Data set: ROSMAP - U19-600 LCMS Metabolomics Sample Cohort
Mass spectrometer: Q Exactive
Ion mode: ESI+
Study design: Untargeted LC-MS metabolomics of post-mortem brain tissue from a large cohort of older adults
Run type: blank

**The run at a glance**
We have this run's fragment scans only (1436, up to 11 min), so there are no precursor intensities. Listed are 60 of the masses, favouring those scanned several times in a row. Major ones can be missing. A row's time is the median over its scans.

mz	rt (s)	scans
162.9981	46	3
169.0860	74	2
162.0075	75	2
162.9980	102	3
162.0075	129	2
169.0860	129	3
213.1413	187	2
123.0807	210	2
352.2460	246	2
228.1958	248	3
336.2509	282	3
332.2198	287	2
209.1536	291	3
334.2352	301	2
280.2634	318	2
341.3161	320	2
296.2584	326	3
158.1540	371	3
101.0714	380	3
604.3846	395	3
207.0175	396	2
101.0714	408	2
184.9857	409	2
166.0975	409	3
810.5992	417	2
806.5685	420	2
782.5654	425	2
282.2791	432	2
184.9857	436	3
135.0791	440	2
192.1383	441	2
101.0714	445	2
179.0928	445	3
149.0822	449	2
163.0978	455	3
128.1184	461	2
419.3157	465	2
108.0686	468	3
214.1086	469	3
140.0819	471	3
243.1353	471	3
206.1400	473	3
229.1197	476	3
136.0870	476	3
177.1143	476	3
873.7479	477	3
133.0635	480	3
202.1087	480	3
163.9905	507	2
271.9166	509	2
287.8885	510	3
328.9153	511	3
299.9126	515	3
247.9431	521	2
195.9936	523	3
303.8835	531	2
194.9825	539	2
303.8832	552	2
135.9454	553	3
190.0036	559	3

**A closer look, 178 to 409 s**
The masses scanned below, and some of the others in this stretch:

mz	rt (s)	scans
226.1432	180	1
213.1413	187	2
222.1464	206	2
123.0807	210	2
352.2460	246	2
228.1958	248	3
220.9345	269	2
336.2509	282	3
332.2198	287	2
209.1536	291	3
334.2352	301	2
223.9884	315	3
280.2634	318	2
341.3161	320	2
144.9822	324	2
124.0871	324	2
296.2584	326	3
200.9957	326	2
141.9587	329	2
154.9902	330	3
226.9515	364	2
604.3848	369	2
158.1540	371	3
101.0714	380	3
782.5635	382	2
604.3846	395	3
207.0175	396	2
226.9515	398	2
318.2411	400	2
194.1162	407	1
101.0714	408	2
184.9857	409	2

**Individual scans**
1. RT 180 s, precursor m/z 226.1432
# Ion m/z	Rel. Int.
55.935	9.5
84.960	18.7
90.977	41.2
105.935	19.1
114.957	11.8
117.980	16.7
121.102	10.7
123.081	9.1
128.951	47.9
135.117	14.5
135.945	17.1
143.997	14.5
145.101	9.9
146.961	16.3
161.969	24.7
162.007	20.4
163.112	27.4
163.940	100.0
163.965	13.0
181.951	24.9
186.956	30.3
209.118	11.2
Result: Best ion formula, uncertain: C12H20NO3+. Another ion of the same compound would help confirm this. Some main peaks are unassigned, so the spectrum may be mixed.

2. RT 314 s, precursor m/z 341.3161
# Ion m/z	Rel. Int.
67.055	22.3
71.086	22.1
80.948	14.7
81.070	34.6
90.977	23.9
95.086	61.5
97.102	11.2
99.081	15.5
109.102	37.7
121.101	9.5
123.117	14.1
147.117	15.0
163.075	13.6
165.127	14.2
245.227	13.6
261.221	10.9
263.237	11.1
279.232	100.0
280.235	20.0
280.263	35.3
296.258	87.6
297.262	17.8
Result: Best ion formula, uncertain: C20H41N2O2+. Another ion of the same compound would help confirm this.
Peak assignments:
- 67.055 C5H7+
- 71.086 C5H11+
- 81.070 C6H9+
- 95.086 C7H11+
- 97.102 C7H13+
- 99.081 C6H11O+
- 109.102 C8H13+
- 121.101 C9H13+
- 123.117 C9H15+
- 147.117 C11H15+
- 165.127 C11H17O+
- 245.227 C18H29+
- 280.263 C18H34NO+ (loss of C2H7NO)
- 296.258 C18H34NO2+ (loss of C2H7N)

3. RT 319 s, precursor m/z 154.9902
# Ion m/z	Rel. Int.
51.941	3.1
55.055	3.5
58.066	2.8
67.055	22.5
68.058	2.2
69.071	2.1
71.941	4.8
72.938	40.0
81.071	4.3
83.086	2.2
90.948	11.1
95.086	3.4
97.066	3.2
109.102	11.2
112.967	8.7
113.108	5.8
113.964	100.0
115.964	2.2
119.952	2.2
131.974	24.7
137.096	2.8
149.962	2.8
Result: Likely iron adduct ion: FeC4H7N2O+.

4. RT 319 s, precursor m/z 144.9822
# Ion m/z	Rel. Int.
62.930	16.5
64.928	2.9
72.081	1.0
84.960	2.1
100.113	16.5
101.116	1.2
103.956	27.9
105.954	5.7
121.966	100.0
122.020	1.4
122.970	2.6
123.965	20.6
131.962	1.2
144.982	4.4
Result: Reads as inorganic or metal-containing ion.

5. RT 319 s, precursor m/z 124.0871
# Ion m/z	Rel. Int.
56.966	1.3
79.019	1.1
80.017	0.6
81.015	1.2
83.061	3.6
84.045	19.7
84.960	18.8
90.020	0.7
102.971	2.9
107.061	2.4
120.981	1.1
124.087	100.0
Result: Best ion formula, uncertain: C6H10N3+. A better scan would help confirm this.

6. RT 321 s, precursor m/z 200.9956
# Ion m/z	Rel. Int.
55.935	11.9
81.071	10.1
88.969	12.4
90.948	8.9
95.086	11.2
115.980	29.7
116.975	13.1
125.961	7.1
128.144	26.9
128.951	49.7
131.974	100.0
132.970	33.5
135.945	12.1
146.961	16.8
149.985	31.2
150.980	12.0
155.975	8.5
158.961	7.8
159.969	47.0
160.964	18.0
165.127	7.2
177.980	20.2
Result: Reads as inorganic or metal-containing ion.

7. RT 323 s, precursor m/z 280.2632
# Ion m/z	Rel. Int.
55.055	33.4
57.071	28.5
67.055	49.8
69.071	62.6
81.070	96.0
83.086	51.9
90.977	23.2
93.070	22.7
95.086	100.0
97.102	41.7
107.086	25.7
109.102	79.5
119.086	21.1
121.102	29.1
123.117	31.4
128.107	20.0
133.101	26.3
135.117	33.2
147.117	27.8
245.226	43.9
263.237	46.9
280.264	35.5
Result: A weak lead: FA 18:2 amide, C18H33NO, [M+H]+.
Peak assignments:
- 55.055 C4H7+
- 57.071 C4H9+
- 67.055 C5H7+
- 69.071 C5H9+
- 81.070 C6H9+ (loss of C12H25NO)
- 83.086 C6H11+ (loss of C12H23NO)
- 93.070 C7H9+ (loss of C11H25NO)
- 95.086 C7H11+ (loss of C11H23NO)
- 97.102 C7H13+ (loss of C11H21NO)
- 107.086 C8H11+ (loss of C10H23NO)
- 109.102 C8H13+ (loss of C10H21NO)
- 119.086 C9H11+
- 121.102 C9H13+ (loss of C9H21NO)
- 123.117 C9H15+ (loss of C9H19NO)
- 128.107 C7H14NO+ (loss of C11H20)
- 133.101 C10H13+
- 135.117 C10H15+ (loss of C8H19NO)
- 147.117 C11H15+
- 245.226 C18H29+ (loss of H2O + NH3)
- 263.237 C18H31O+ (loss of NH3)
- 280.264 C18H34NO+ precursor

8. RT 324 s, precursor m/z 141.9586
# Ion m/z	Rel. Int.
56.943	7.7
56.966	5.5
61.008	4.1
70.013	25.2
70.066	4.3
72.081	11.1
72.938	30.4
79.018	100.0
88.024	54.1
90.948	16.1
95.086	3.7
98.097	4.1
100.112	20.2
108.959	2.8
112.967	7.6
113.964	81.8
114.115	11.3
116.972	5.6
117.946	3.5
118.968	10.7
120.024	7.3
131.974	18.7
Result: Likely iron adduct ion: FeC3H4NO2+. A better scan would help confirm this.

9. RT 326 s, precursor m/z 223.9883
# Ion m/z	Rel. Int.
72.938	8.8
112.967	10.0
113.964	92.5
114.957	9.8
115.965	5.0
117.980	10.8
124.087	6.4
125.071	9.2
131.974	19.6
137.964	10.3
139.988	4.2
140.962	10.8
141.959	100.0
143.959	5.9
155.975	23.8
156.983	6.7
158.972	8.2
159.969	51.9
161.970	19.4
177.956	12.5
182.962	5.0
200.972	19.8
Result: Reads as inorganic or metal-containing ion.

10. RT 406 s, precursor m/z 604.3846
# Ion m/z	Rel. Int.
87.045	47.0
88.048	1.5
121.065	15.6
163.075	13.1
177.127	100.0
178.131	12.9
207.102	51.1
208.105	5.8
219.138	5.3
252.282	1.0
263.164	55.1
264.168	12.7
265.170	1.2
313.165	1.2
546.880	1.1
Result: Likely Cc1cc(CCC(=O)OCCOCCOCCOC(=O)CCc2cc(C)c(O)c(C(C)(C)C)c2)cc(C(C)(C)C)c1O (C34H50O8, [M+NH4]+). Class: Benzene and substituted derivatives.
Peak assignments:
- 87.045 C4H7O2+
- 121.065 C8H9O+
- 163.075 C10H11O2+
- 177.127 C12H17O+ (*Cc1cc(C)c(O)c(C(C)(C)C)c1)
- 207.102 C12H15O3+
- 219.138 C14H19O2+ (*C(=O)CCc1cc(C)c(O)c(C(C)(C)C)c1)
- 263.164 C16H23O3+ (*CCOC(=O)CCc1cc(C)c(O)c(C(C)(C)C)c1)
Candidates for C34H50O8 [M+NH4]+, with the chance of each:
- Cc1cc(CCC(=O)OCCOCCOCCOC(=O)CCc2cc(C)c(O)c(C(C)(C)C)c2)cc(C(C)(C)C)c1O (85%)
- none of these (15%)

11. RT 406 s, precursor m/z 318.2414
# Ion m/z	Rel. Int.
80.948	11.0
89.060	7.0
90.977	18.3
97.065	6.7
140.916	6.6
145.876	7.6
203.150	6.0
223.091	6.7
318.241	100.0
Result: Best ion formula, uncertain: C18H33NNaO2+. Another ion of the same compound would help confirm this.

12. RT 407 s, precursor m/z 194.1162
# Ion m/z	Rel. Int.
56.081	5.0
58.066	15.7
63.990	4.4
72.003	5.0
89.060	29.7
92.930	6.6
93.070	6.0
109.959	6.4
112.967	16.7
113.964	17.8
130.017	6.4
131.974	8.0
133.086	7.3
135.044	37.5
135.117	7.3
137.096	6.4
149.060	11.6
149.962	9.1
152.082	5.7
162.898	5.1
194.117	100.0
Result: Ion C11H16NO2+, likely [M+H]+ of C11H15NO2; structure open.
Peak assignments:
- 58.066 C3H8N+ (loss of C8H8O2)
- 93.070 C7H9+ (loss of C4H7NO2)
- 135.044 C8H7O2+ (loss of C3H9N)
- 135.117 C10H15+ (loss of CHNO2)
- 137.096 C9H13O+ (loss of C2H3NO)
- 149.060 C9H9O2+ (loss of C2H7N)
- 194.117 C11H16NO2+ precursor

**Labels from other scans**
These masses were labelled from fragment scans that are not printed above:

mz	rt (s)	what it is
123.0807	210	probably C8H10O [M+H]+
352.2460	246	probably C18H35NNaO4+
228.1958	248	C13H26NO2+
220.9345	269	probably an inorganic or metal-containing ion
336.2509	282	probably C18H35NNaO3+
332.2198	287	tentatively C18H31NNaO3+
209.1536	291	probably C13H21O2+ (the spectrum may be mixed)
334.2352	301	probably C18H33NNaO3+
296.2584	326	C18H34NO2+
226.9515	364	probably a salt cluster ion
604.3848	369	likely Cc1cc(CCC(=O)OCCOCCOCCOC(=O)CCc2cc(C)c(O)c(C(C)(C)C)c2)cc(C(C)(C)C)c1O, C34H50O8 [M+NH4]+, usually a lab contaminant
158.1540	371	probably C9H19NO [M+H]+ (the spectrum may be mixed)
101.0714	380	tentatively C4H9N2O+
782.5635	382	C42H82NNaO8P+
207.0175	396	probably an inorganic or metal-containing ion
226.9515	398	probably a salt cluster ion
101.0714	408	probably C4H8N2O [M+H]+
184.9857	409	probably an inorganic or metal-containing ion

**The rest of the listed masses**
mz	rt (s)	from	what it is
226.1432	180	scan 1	tentatively C12H20NO3+ (the spectrum may be mixed)
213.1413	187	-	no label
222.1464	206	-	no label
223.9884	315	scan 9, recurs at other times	probably an inorganic or metal-containing ion (perhaps background, or a peak's tail)
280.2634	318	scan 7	tentatively FA 18:2 amide, C18H33NO [M+H]+
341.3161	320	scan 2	tentatively C20H41N2O2+
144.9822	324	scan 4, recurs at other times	probably an inorganic or metal-containing ion (perhaps background, or a peak's tail)
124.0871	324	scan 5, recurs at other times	tentatively C6H10N3+ (perhaps background, or a peak's tail)
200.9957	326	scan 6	probably an inorganic or metal-containing ion
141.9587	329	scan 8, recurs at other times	probably an iron adduct ion (perhaps background, or a peak's tail)
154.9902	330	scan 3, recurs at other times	probably an iron adduct ion (perhaps background, or a peak's tail)
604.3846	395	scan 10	likely Cc1cc(CCC(=O)OCCOCCOCCOC(=O)CCc2cc(C)c(O)c(C(C)(C)C)c2)cc(C(C)(C)C)c1O, C34H50O8 [M+NH4]+, usually a lab contaminant
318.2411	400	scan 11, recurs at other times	tentatively C18H33NNaO2+ (perhaps background, or a peak's tail)
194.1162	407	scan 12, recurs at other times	probably C11H15NO2 [M+H]+ (perhaps background, or a peak's tail)